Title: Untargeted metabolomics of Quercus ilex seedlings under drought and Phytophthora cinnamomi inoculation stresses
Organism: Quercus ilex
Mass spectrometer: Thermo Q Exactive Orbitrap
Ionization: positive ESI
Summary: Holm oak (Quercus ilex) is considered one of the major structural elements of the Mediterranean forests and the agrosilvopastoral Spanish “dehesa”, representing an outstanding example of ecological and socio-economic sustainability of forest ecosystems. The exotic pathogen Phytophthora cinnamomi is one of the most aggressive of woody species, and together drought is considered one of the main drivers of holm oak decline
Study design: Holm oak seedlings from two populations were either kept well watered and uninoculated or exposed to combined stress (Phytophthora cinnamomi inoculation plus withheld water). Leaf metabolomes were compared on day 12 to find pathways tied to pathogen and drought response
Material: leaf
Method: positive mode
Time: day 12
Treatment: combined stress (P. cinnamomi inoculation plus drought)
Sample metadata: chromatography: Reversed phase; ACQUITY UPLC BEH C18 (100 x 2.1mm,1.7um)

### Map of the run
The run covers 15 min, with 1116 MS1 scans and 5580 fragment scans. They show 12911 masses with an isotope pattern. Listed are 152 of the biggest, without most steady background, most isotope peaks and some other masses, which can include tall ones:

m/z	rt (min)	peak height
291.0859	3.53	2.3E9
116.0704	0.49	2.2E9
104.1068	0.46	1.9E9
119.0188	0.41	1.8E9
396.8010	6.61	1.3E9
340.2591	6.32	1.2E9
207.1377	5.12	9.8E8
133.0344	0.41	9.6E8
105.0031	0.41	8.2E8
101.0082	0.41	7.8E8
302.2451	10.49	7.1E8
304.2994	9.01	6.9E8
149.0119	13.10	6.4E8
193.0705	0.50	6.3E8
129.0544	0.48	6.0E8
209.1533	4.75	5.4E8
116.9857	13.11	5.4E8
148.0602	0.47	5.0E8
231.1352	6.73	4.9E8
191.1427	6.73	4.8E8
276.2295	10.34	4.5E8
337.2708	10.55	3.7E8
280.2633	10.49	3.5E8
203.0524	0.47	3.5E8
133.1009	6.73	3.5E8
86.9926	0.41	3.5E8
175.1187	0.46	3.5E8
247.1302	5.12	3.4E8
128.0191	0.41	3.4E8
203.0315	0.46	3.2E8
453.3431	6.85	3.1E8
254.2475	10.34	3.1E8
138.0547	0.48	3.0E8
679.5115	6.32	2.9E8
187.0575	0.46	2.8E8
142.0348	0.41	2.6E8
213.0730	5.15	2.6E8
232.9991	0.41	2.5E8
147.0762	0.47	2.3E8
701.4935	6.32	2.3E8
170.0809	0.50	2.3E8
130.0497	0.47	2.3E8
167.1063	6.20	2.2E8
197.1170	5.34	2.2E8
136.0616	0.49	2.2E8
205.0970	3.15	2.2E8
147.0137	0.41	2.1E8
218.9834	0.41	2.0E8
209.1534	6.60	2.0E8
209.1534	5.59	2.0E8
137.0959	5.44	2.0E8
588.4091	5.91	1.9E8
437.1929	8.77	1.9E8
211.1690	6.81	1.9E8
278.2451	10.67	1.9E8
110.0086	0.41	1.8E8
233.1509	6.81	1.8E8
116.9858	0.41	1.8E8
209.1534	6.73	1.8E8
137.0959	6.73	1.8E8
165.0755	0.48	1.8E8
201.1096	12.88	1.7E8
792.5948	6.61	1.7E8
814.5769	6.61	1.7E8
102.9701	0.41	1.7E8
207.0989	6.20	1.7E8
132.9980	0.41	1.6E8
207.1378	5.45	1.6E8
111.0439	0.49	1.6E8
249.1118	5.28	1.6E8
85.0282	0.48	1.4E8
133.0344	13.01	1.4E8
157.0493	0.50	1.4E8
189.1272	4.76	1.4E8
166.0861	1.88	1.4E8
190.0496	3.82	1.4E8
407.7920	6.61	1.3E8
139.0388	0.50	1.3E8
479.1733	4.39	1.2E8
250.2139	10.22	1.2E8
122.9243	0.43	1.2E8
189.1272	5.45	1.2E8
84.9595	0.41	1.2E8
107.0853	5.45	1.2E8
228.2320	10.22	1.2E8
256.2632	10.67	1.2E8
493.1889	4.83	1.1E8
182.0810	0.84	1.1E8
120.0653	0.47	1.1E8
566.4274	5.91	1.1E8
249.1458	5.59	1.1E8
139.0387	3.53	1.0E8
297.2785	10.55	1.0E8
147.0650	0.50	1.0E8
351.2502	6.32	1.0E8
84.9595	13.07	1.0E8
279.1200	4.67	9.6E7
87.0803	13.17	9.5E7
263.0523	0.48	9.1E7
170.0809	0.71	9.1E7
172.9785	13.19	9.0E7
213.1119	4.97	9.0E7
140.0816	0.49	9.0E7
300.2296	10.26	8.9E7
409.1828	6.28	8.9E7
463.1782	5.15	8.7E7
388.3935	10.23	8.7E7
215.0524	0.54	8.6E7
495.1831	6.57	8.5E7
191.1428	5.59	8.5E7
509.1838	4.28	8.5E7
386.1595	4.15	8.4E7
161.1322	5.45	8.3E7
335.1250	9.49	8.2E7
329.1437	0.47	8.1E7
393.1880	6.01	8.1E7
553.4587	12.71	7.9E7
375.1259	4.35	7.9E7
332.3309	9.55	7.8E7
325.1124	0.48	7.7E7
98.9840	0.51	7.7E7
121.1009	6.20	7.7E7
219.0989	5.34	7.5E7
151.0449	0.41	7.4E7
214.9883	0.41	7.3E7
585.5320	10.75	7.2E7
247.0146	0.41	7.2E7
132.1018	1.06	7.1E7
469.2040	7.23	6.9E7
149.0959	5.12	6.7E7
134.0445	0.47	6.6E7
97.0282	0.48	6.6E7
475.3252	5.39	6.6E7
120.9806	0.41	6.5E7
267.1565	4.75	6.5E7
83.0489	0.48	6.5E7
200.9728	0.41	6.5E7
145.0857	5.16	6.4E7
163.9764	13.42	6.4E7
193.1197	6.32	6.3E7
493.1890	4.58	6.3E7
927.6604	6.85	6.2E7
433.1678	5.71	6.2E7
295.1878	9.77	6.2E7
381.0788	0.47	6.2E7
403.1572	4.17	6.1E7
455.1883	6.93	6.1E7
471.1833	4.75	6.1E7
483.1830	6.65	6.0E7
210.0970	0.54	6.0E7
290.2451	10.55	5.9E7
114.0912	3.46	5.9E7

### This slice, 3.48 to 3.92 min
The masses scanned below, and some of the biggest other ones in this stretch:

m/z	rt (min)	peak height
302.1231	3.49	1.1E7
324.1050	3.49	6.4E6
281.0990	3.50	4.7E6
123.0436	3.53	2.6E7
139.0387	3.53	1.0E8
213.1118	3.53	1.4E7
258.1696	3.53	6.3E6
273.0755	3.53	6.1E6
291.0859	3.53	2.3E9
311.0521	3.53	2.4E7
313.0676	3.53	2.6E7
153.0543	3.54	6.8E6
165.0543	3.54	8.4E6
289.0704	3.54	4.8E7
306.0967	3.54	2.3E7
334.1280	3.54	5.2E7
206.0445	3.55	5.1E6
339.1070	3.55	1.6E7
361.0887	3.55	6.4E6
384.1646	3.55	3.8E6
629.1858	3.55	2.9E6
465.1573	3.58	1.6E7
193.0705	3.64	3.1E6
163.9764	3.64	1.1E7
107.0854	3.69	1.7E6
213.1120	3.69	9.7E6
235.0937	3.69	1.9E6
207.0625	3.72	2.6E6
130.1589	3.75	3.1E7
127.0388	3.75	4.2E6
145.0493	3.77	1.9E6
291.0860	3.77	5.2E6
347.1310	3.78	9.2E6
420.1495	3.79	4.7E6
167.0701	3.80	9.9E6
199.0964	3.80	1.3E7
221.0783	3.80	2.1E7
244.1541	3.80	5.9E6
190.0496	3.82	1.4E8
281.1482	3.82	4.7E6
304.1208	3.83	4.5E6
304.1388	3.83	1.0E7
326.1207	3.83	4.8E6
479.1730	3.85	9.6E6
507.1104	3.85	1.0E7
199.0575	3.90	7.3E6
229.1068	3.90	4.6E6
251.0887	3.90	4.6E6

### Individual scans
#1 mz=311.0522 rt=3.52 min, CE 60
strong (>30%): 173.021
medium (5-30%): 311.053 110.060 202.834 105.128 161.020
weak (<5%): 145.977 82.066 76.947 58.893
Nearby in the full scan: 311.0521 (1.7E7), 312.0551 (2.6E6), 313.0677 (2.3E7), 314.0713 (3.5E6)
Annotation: C15H12NaO6+; most likely C15H12O6 as [M+Na]+. No structure assigned. Another ion of the same compound would help confirm this.
Annotated peaks: 311.053: C15H12NaO6+ precursor | 173.021: C8H6NaO3+

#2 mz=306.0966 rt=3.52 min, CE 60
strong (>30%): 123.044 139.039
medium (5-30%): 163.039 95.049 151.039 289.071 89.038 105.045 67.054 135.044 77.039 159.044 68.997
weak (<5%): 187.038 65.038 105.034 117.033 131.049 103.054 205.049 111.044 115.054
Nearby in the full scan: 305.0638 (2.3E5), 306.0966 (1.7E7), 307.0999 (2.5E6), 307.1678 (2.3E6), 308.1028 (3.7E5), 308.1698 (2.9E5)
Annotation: Elutes with scan 1, and the two masses fit one molecule, C15H12O6, as [M+Na]+ there and [M+NH4]+ here. The ion is then C15H16NO6+.
Annotated peaks: 289.071: C15H13O6+ | 187.038: C11H7O3+ | 163.039: C9H7O3+ | 159.044: C10H7O2+ | 151.039: C8H7O3+ | 139.039: C7H7O3+ | 135.044: C8H7O2+ | 123.044: C7H7O2+ | 117.033: C8H5O+ | 105.034: C7H5O+ | 95.049: C6H7O+ | 89.038: C7H5+ | 77.039: C6H5+ | 68.997: C3HO2+ | 67.054: C5H7+ | 65.038: C5H5+

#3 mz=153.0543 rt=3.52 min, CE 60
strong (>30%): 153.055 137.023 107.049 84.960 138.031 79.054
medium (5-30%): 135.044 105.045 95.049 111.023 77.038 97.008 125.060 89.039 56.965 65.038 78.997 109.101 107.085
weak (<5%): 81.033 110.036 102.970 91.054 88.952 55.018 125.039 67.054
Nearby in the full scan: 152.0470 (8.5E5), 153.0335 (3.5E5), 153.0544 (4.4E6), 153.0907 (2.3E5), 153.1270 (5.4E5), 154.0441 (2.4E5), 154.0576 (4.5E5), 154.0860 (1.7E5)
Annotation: C8H9O3+; most likely C8H8O3 as [M+H]+. No structure assigned.
Annotated peaks: 153.055: C8H9O3+ precursor | 138.031: C7H6O3+• | 137.023: C7H5O3+ | 135.044: C8H7O2+ | 125.060: C7H9O2+ | 107.049: C7H7O+ | 95.049: C6H7O+ | 91.054: C7H7+ | 89.039: C7H5+ | 81.033: C5H5O+ | 79.054: C6H7+ | 77.038: C6H5+ | 65.038: C5H5+
Ranked candidates for C8H8O3 [M+H]+: 2',4'-dihydroxyacetophenone, CC(=O)c1ccc(O)cc1O, p=11% | 2',3'-Dihydroxyacetophenone, CC(=O)c1cccc(O)c1O, p=11% | 2,6-dihydroxyacetophenone, CC(=O)c1c(O)cccc1O, p=6% | other, p=72%

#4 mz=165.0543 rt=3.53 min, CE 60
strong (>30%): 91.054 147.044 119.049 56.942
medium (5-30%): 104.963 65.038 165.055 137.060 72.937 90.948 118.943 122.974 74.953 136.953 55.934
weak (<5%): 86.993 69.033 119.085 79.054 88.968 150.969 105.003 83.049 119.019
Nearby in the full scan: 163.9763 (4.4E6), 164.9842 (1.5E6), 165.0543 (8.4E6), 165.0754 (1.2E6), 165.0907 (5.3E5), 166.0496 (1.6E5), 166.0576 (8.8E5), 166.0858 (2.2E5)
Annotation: The ion is C9H9O3+.
Annotated peaks: 165.055: C9H9O3+ precursor | 147.044: C9H7O2+ | 137.060: C8H9O2+ | 119.049: C8H7O+ | 91.054: C7H7+ | 69.033: C4H5O+ | 65.038: C5H5+

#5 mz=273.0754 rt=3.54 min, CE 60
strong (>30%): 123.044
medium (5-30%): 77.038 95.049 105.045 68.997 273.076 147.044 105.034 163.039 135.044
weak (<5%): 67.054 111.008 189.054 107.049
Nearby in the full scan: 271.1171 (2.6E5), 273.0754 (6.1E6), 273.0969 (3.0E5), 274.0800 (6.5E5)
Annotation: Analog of Melilitocarpan B (COc1ccc2c(c1O)OCC1c3ccc(O)cc3OC21); mass difference -14.0157, -CH2. (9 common, 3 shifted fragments) Likely C15H12O5, observed as [M+H]+. The scaffold is a hypothesis.
Annotated peaks: 273.076: C15H13O5+ precursor | 163.039: C9H7O3+ | 147.044: C9H7O2+ | 135.044: C8H7O2+ | 123.044: C7H7O2+ | 95.049: C6H7O+ | 77.038: C6H5+

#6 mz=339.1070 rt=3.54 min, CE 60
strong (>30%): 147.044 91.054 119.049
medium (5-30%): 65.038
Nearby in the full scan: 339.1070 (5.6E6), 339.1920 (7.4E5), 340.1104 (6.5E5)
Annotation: [M+H]+ of C16H18O8; a weak lead is 4-P-Coumaroylquinic acid, O=C(C=Cc1ccc(O)cc1)OC1C(O)CC(O)(C(=O)O)CC1O or something close to it.
Annotated peaks: 147.044: C9H7O2+ | 119.049: C8H7O+ | 91.054: C7H7+ | 65.038: C5H5+

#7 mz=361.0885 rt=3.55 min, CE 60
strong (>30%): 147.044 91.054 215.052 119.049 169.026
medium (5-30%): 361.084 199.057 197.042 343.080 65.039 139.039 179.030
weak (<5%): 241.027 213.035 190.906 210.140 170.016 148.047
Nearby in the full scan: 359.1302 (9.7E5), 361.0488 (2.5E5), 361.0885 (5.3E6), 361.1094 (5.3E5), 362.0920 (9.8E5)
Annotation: Comes out with scan 6, and together they fit one molecule, C16H18O8, as [M+H]+ there and [M+Na]+ here. From this scan alone: C16H18O8, [M+Na]+: 1,3,4-trihydroxy-5-[(E)-3-(4-hydroxyphenyl)prop-2-enoyl]oxycyclohexane-1-carboxylic acid or an isomer (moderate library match). O=C(C=Cc1ccc(O)cc1)OC1CC(O)(C(=O)O)CC(O)C1O. Compound class: Organooxygen compounds.
Annotated peaks: 215.052: C7H12NaO6+ | 199.057: C7H12NaO5+ | 197.042: C7H10NaO5+ | 169.026: C9H6NaO2+ | 147.044: C9H7O2+ | 119.049: C8H7O+ | 91.054: C7H7+

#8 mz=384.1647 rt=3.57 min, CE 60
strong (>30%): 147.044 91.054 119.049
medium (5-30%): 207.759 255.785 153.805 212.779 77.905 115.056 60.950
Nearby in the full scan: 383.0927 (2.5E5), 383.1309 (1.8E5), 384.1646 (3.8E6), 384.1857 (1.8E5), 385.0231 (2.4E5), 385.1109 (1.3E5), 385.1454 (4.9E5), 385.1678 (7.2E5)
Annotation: Ion formula probably C18H26NO8+.
Annotated peaks: 147.044: C9H7O2+ | 119.049: C8H7O+ | 91.054: C7H7+

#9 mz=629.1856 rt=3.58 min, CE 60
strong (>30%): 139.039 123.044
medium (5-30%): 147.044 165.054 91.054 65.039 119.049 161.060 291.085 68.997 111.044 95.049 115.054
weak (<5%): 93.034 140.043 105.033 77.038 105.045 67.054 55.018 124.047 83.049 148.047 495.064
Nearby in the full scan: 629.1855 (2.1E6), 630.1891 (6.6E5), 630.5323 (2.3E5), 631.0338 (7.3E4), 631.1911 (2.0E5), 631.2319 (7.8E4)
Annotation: Ion formula probably C31H33O14+.
Annotated peaks: 291.085: C15H15O6+ | 165.054: C9H9O3+ | 161.060: C10H9O2+ | 147.044: C9H7O2+ | 139.039: C7H7O3+ | 123.044: C7H7O2+ | 119.049: C8H7O+ | 115.054: C9H7+ | 111.044: C6H7O2+ | 105.033: C7H5O+ | 95.049: C6H7O+ | 93.034: C6H5O+ | 91.054: C7H7+ | 77.038: C6H5+ | 68.997: C3HO2+ | 67.054: C5H7+ | 65.039: C5H5+ | 55.018: C3H3O+

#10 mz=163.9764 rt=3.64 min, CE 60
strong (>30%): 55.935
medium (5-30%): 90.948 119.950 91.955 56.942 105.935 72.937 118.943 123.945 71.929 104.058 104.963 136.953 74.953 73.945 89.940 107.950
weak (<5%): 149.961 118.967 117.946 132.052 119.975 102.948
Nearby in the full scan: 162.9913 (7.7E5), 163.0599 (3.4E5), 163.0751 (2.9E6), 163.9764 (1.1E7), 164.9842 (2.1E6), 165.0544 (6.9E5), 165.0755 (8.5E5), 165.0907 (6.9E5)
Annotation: Likely inorganic or metal-containing ion.

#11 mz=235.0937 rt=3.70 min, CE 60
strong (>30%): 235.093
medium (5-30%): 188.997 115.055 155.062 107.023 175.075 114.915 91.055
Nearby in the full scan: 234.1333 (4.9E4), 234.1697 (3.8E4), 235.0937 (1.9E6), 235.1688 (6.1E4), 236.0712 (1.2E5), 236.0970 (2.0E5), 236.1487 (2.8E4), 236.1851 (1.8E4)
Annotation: The ion is C11H16NaO4+. Another ion of the same compound would help confirm this.

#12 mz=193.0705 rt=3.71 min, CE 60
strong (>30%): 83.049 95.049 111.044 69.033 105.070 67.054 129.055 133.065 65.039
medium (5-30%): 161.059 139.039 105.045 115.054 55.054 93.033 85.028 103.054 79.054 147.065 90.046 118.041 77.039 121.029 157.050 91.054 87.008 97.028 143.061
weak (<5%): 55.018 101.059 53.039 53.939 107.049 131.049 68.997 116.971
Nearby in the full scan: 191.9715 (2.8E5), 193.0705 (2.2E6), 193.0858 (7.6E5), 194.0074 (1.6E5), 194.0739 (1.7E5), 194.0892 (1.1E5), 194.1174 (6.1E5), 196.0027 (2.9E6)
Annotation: [M+H]+ of C7H12O6. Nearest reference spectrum Quinic acid, C1(O)C(O)CC(O)(C(=O)O)CC1O; the fit is partial, so an isomer is as likely. Class: Organooxygen compounds.
Annotated peaks: 147.065: C6H11O4+ | 139.039: C7H7O3+ | 129.055: C6H9O3+ | 121.029: C7H5O2+ | 111.044: C6H7O2+ | 101.059: C5H9O2+ | 97.028: C5H5O2+ | 95.049: C6H7O+ | 93.033: C6H5O+ | 87.008: C3H3O3+ | 85.028: C4H5O2+ | 83.049: C5H7O+ | 69.033: C4H5O+ | 67.054: C5H7+ | 65.039: C5H5+ | 55.054: C4H7+

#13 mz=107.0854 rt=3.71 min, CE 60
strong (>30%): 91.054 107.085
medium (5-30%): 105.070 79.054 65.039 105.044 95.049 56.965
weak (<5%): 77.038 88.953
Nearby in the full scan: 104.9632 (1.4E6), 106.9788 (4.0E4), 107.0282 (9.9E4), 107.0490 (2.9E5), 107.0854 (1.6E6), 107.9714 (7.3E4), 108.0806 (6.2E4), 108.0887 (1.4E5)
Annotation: The ion is C8H11+.
Annotated peaks: 107.085: C8H11+ precursor | 91.054: C7H7+ | 79.054: C6H7+ | 65.039: C5H5+
Ranked candidates for C8H12O [M+H-H2O]+: 2,5-dimethylcyclohexa-2,4-dien-1-ol, CC1=CC=C(C)C(O)C1, p=7% | 1,5-dimethylcyclohexa-2,4-dien-1-ol, CC1=CC=CC(C)(O)C1, p=6% | 1,4-dimethylcyclohexa-2,4-dien-1-ol, CC1=CCC(C)(O)C=C1, p=5% | other, p=82%

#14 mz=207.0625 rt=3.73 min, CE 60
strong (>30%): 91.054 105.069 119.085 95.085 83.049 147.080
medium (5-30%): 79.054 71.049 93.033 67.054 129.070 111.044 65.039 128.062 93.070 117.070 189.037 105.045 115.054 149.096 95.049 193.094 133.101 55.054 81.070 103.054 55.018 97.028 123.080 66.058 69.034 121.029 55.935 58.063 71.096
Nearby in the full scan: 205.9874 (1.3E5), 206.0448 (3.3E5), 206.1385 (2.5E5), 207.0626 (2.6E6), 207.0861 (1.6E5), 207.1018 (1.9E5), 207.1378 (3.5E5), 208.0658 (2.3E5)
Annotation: Ion formula probably C9H12NaO4+.
Annotated peaks: 123.080: C8H11O+ | 121.029: C7H5O2+ | 115.054: C9H7+ | 111.044: C6H7O2+ | 105.069: C8H9+ | 103.054: C8H7+ | 97.028: C5H5O2+ | 95.085: C7H11+ | 95.049: C6H7O+ | 93.070: C7H9+ | 93.033: C6H5O+ | 91.054: C7H7+ | 83.049: C5H7O+ | 81.070: C6H9+ | 79.054: C6H7+ | 71.049: C4H7O+ | 69.034: C4H5O+ | 67.054: C5H7+ | 65.039: C5H5+ | 55.054: C4H7+ | 55.018: C3H3O+

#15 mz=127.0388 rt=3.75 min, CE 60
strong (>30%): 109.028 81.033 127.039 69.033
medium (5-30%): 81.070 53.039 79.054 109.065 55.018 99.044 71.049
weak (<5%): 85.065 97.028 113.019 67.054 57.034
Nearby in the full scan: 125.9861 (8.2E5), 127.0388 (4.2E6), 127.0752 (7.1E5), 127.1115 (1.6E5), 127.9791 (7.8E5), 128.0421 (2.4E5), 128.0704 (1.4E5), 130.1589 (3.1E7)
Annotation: The ion is C6H7O3+. Likely class: Organooxygen compounds.
Annotated peaks: 127.039: C6H7O3+ precursor | 109.028: C6H5O2+ | 99.044: C5H7O2+ | 81.033: C5H5O+ | 71.049: C4H7O+ | 69.033: C4H5O+ | 55.018: C3H3O+ | 53.039: C4H5+

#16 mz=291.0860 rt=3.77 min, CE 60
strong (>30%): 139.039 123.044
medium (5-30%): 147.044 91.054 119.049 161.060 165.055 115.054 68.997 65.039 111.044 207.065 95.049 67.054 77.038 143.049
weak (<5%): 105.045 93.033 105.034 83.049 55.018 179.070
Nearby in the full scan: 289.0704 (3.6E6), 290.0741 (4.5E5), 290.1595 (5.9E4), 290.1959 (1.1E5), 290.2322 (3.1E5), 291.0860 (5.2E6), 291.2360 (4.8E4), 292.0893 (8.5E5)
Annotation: Neutral formula C15H14O6 ([M+H]+); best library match epicatechin, SMILES Oc1cc(O)c2c(c1)OC(c1ccc(O)c(O)c1)C(O)C2. Could also be 3`,4,4`,5,7-Pentahydroxyflavan (Oc1cc(O)c2c(c1)OC(c1ccc(O)c(O)c1)CC2O). Compound class: Phenylpropanoids and polyketides / Flavonoids.
Annotated peaks: 179.070: C10H11O3+ | 165.055: C9H9O3+ | 161.060: C10H9O2+ | 147.044: C9H7O2+ | 143.049: C10H7O+ | 139.039: C7H7O3+ | 123.044: C7H7O2+ | 119.049: C8H7O+ | 115.054: C9H7+ | 111.044: C6H7O2+ | 105.034: C7H5O+ | 95.049: C6H7O+ | 93.033: C6H5O+ | 91.054: C7H7+ | 83.049: C5H7O+ | 77.038: C6H5+ | 68.997: C3HO2+ | 67.054: C5H7+ | 65.039: C5H5+ | 55.018: C3H3O+

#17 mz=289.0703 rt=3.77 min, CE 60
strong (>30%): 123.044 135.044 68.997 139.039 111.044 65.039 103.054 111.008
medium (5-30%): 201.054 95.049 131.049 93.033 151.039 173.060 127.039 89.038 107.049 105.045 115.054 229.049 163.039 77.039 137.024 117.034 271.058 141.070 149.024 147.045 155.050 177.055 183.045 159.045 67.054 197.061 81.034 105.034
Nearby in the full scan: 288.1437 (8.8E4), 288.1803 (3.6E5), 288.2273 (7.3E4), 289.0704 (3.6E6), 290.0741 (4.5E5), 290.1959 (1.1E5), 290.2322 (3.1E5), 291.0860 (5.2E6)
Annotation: This mass peaks at the same time as that of scan 1, and the two masses fit one molecule, C15H12O6, as [M+Na]+ there and [M+H]+ here. The ion is then C15H13O6+.
Annotated peaks: 229.049: C13H9O4+ | 201.054: C12H9O3+ | 183.045: C12H7O2+ | 177.055: C10H9O3+ | 173.060: C11H9O2+ | 163.039: C9H7O3+ | 159.045: C10H7O2+ | 155.050: C11H7O+ | 151.039: C8H7O3+ | 149.024: C8H5O3+ | 147.045: C9H7O2+ | 141.070: C11H9+ | 139.039: C7H7O3+ | 137.024: C7H5O3+ | 135.044: C8H7O2+ | 131.049: C9H7O+ | 127.039: C6H7O3+ | 123.044: C7H7O2+ | 117.034: C8H5O+ | 115.054: C9H7+ | 111.044: C6H7O2+ | 111.008: C5H3O3+ | 107.049: C7H7O+ | 105.034: C7H5O+ | 103.054: C8H7+ | 95.049: C6H7O+ | 93.033: C6H5O+ | 89.038: C7H5+ | 81.034: C5H5O+ | 77.039: C6H5+ | 68.997: C3HO2+ | 67.054: C5H7+ | 65.039: C5H5+
Ranked candidates for C15H12O6 [M+H]+: 2-(3,4-dihydroxyphenyl)-2H-chromene-3,5,7-triol, OC1=Cc2c(O)cc(O)cc2OC1c1ccc(O)c(O)c1, p=11% | O=C1Oc2cc(O)cc(O)c2CC1c1ccc(O)cc1O, p=3% | 2-(2,6-dihydroxyphenyl)-5,7-dihydroxy-4H-chromen-3-one, O=C1Cc2c(O)cc(O)cc2OC1c1c(O)cccc1O, p=3% | other, p=83%

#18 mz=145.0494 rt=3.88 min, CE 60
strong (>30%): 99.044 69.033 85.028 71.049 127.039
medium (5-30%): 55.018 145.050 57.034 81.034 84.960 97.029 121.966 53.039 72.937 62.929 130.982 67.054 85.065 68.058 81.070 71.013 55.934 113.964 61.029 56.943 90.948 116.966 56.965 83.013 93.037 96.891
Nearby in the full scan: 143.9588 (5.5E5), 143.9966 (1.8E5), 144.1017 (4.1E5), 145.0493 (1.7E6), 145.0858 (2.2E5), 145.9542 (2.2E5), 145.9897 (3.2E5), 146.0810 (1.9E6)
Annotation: Level 3: related to the [M+H-H2O]+ ion of Monomethyl glutaric acid, COC(=O)CCCC(=O)O, with +O (+15.9949 Da). 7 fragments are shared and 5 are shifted. Ion formula C6H9O4+. The formula is firmer than the structure.
Annotated peaks: 145.050: C6H9O4+ precursor | 127.039: C6H7O3+ | 99.044: C5H7O2+ | 97.029: C5H5O2+ | 85.028: C4H5O2+ | 81.034: C5H5O+ | 71.049: C4H7O+ | 71.013: C3H3O2+ | 69.033: C4H5O+ | 67.054: C5H7+ | 61.029: C2H5O2+ | 57.034: C3H5O+ | 55.018: C3H3O+ | 53.039: C4H5+

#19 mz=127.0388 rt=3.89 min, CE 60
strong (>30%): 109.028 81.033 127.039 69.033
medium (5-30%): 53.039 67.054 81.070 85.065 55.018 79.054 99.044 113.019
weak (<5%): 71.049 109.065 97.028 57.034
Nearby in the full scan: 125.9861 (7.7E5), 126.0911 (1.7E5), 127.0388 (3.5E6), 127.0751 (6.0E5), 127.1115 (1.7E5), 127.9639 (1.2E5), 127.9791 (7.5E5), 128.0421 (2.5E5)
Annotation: The ion is C6H7O3+. Likely class: Organooxygen compounds.
Annotated peaks: 127.039: C6H7O3+ precursor | 109.028: C6H5O2+ | 99.044: C5H7O2+ | 97.028: C5H5O2+ | 81.033: C5H5O+ | 71.049: C4H7O+ | 69.033: C4H5O+ | 57.034: C3H5O+ | 55.018: C3H3O+ | 53.039: C4H5+

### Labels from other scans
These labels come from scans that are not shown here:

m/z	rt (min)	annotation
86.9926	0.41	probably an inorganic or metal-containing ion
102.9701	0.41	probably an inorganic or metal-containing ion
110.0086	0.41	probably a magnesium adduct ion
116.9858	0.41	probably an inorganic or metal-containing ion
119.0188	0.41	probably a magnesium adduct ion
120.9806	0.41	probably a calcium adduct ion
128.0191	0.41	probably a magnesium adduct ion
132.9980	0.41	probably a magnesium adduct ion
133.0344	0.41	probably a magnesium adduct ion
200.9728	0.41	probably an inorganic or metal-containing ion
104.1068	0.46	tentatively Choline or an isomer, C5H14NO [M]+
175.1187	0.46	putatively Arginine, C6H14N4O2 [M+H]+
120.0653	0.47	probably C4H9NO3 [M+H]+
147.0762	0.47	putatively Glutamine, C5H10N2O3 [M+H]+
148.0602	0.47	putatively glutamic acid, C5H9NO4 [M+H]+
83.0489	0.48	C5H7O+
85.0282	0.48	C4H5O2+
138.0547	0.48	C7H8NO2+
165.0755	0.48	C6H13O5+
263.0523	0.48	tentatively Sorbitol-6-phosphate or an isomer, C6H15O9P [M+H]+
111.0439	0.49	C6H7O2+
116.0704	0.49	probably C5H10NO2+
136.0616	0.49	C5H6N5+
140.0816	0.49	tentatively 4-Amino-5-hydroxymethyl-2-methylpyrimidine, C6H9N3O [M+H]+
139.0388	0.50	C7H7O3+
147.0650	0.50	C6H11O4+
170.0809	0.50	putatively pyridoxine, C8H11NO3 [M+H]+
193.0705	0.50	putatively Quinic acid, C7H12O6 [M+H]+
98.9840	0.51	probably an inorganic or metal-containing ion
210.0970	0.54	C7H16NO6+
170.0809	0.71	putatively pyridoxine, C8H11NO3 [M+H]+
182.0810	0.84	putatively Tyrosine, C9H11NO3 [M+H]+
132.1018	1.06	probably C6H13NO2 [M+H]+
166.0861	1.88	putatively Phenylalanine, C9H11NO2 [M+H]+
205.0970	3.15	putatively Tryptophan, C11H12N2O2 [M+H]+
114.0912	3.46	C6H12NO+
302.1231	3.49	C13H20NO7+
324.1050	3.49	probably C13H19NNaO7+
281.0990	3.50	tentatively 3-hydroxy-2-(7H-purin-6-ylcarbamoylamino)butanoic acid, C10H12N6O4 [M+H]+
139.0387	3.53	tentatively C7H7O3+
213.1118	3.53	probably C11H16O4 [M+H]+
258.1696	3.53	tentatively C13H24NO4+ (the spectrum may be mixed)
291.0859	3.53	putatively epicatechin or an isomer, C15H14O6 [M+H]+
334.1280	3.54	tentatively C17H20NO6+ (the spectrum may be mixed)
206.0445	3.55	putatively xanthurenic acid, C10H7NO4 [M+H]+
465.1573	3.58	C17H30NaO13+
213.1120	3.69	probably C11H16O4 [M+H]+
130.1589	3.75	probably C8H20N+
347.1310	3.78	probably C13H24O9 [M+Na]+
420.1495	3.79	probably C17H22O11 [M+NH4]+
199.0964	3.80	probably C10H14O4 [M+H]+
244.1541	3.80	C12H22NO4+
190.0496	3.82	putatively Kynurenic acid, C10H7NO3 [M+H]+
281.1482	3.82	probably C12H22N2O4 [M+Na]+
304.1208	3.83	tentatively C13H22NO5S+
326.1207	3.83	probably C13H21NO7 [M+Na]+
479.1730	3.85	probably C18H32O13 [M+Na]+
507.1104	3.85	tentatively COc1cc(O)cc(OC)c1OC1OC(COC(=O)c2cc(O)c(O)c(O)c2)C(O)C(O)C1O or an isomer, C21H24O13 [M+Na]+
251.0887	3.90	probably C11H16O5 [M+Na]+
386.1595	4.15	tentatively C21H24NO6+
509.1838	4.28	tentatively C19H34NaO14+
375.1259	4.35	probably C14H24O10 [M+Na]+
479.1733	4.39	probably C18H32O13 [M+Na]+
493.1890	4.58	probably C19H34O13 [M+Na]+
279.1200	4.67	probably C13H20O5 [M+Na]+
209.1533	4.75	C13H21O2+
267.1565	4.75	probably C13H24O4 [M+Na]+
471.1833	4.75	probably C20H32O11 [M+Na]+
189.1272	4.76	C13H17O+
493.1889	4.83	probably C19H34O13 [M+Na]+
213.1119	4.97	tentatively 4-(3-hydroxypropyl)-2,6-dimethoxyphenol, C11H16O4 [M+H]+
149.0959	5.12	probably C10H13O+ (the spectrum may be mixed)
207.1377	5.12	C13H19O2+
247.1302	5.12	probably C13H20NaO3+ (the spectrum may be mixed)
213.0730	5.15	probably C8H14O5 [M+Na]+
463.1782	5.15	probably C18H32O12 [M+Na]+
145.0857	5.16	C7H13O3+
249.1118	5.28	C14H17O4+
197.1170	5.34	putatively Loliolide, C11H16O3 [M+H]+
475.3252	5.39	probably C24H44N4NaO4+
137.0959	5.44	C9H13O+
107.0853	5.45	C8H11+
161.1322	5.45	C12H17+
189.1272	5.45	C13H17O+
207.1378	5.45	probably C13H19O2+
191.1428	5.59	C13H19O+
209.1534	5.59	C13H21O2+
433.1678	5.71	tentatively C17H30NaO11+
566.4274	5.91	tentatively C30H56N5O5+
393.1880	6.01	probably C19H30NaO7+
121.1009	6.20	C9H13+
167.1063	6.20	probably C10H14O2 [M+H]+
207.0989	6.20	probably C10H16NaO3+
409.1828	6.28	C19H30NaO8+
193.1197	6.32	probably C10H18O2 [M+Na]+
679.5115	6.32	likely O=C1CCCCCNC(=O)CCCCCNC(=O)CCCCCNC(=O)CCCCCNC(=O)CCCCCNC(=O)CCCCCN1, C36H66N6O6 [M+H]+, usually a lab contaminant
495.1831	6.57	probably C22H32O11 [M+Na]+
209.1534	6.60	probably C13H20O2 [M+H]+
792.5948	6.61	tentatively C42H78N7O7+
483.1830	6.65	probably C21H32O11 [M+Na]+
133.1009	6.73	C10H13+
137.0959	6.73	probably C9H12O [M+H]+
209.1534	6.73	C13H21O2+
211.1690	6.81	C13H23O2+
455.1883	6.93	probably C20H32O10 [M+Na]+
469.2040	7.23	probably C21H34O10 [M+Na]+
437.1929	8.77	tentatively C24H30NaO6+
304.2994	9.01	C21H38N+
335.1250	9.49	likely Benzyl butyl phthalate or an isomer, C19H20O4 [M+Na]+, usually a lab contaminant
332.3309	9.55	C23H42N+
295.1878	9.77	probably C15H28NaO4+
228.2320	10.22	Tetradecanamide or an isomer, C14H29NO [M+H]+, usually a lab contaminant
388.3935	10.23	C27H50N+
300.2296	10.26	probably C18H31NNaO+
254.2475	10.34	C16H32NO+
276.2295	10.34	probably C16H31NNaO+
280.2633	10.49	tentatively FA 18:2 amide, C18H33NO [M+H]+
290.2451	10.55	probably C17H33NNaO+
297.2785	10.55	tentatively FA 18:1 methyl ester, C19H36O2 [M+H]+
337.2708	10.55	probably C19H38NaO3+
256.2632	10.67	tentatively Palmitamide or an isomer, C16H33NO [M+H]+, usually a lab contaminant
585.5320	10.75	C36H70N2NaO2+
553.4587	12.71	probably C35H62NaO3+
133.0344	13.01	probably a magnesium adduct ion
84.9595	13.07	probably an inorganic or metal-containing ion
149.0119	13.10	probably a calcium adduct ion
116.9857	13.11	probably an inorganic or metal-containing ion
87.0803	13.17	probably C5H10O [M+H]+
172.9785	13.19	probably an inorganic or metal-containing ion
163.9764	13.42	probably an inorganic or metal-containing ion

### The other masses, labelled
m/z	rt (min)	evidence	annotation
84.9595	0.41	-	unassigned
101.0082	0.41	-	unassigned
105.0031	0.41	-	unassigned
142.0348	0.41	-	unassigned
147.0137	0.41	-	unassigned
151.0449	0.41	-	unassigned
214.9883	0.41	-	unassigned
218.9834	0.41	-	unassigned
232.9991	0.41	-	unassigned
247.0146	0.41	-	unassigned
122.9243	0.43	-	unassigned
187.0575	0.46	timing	probably [M+Na]+ of the molecule that gives 165.0755 (C6H12O5)
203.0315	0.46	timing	probably [M+K]+ of the molecule that gives 165.0755 (C6H12O5)
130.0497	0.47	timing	probably [M+H-H2O]+ of the molecule that gives 148.0602 (putatively glutamic acid)
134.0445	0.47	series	likely an ethoxylated polymer, one of a series with steps of C2H4O
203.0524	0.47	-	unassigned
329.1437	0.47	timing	probably [2M+H]+ of the molecule that gives 165.0755 (C6H12O5)
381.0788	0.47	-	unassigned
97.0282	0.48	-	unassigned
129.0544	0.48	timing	probably [M+H-2H2O]+ of the molecule that gives 165.0755 (C6H12O5)
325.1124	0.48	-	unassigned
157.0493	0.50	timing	probably [M+H-2H2O]+ of the molecule that gives 193.0705 (putatively Quinic acid)
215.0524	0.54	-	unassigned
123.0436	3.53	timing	probably an in-source fragment of the molecule that gives 289.0704 (C15H12O6)
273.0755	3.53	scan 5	probably C15H12O5 [M+H]+
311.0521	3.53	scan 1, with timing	probably [M+Na]+ of the molecule that gives 289.0704 (C15H12O6)
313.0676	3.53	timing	probably [M+Na]+ of the molecule that gives 291.0859 (putatively epicatechin or an isomer)
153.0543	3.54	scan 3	probably C8H8O3 [M+H]+
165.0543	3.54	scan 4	C9H9O3+
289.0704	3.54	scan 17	probably C15H12O6 [M+H]+
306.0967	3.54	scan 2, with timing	probably [M+NH4]+ of the molecule that gives 289.0704 (C15H12O6)
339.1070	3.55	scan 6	tentatively 4-P-Coumaroylquinic acid or an isomer, C16H18O8 [M+H]+
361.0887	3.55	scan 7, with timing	tentatively 1,3,4-trihydroxy-5-[(E)-3-(4-hydroxyphenyl)prop-2-enoyl]oxycyclohexane-1-carboxylic acid or an isomer, C16H18O8 [M+Na]+, though it may just be [M+Na]+ of the molecule that gives 339.1070 (tentatively 4-P-Coumaroylquinic acid or an isomer)
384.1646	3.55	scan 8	tentatively C18H26NO8+
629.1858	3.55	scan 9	tentatively C31H33O14+
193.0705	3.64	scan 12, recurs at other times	tentatively Quinic acid or an isomer, C7H12O6 [M+H]+ (perhaps background, or a peak's tail)
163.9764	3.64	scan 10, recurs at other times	probably an inorganic or metal-containing ion (perhaps background, or a peak's tail)
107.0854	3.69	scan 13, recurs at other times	C8H11+ (perhaps background, or a peak's tail)
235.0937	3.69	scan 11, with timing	probably [M+Na]+ of the molecule that gives 213.1120 (C11H16O4)
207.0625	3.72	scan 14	tentatively C9H12NaO4+
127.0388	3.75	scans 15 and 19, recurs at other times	C6H7O3+ (perhaps background, or a peak's tail)
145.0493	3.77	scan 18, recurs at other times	C6H9O4+ (perhaps background, or a peak's tail)
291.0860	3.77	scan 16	putatively epicatechin or an isomer, C15H14O6 [M+H]+
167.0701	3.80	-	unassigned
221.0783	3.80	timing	probably [M+Na]+ of the molecule that gives 199.0964 (C10H14O4)
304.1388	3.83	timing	probably [M+H]+ of the molecule that gives 326.1207 (C13H21NO7)
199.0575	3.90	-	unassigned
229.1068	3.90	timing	probably [M+H]+ of the molecule that gives 251.0887 (C11H16O5)
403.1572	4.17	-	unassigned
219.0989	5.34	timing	probably [M+Na]+ of the molecule that gives 197.1170 (putatively Loliolide)
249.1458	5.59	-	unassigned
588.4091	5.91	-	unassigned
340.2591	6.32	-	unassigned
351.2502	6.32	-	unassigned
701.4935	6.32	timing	probably [M+Na]+ of the molecule that gives 679.5115 (C36H66N6O6), usually a lab contaminant
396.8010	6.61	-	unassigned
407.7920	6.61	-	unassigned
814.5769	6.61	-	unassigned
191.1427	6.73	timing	probably [M+H-H2O]+ of the molecule that gives 209.1534 (C13H20O2)
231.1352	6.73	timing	probably [M+Na]+ of the molecule that gives 209.1534 (C13H20O2)
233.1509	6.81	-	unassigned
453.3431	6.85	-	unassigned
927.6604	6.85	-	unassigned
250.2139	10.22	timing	probably [M+Na]+ of the molecule that gives 228.2320 (Tetradecanamide or an isomer), usually a lab contaminant
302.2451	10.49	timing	probably [M+Na]+ of the molecule that gives 280.2633 (tentatively FA 18:2 amide)
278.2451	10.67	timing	probably [M+Na]+ of the molecule that gives 256.2632 (tentatively Palmitamide or an isomer), usually a lab contaminant
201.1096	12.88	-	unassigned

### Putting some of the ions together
- At 0.47 min, 2 masses probably come from one molecule, putatively glutamic acid (C5H9NO4): 148.0602 [M+H]+ and 130.0497 [M+H-H2O]+.
- At 0.48 min, 5 masses probably come from one molecule, C6H12O5: 165.0755 [M+H]+, 187.0575 [M+Na]+, 203.0315 [M+K]+, 129.0544 [M+H-2H2O]+ and 329.1437 [2M+H]+.
- At 0.50 min, 2 masses probably come from one molecule, putatively Quinic acid (C7H12O6): 193.0705 [M+H]+ and 157.0493 [M+H-2H2O]+.
- At 3.53 min, 2 masses probably come from one molecule, putatively epicatechin or an isomer (C15H14O6): 291.0859 [M+H]+ and 313.0676 [M+Na]+.
- At 3.54 min, 4 masses probably come from one molecule, C15H12O6: 289.0704 [M+H]+, 311.0521 [M+Na]+, 306.0967 [M+NH4]+ and 123.0436 fragment.
- At 3.69 min, 2 masses probably come from one molecule, C11H16O4: 213.1120 [M+H]+ and 235.0937 [M+Na]+.
- At 3.80 min, 2 masses probably come from one molecule, C10H14O4: 199.0964 [M+H]+ and 221.0783 [M+Na]+.
- At 3.83 min, 2 masses probably come from one molecule, C13H21NO7: 326.1207 [M+Na]+ and 304.1388 [M+H]+.
- At 3.90 min, 2 masses probably come from one molecule, C11H16O5: 251.0887 [M+Na]+ and 229.1068 [M+H]+.
- At 5.34 min, 2 masses probably come from one molecule, putatively Loliolide (C11H16O3): 197.1170 [M+H]+ and 219.0989 [M+Na]+.
- At 6.32 min, 2 masses probably come from one molecule, likely O=C1CCCCCNC(=O)CCCCCNC(=O)CCCCCNC(=O)CCCCCNC(=O)CCCCCNC(=O)CCCCCN1 (C36H66N6O6), usually a lab contaminant: 679.5115 [M+H]+ and 701.4935 [M+Na]+.
- At 6.73 min, 3 masses probably come from one molecule, C13H20O2: 209.1534 [M+H]+, 231.1352 [M+Na]+ and 191.1427 [M+H-H2O]+.
- At 10.22 min, 2 masses probably come from one molecule, Tetradecanamide or an isomer (C14H29NO), usually a lab contaminant: 228.2320 [M+H]+ and 250.2139 [M+Na]+.
- At 10.49 min, 2 masses probably come from one molecule, tentatively FA 18:2 amide (C18H33NO): 280.2633 [M+H]+ and 302.2451 [M+Na]+.
- At 10.67 min, 2 masses probably come from one molecule, tentatively Palmitamide or an isomer (C16H33NO), usually a lab contaminant: 256.2632 [M+H]+ and 278.2451 [M+Na]+.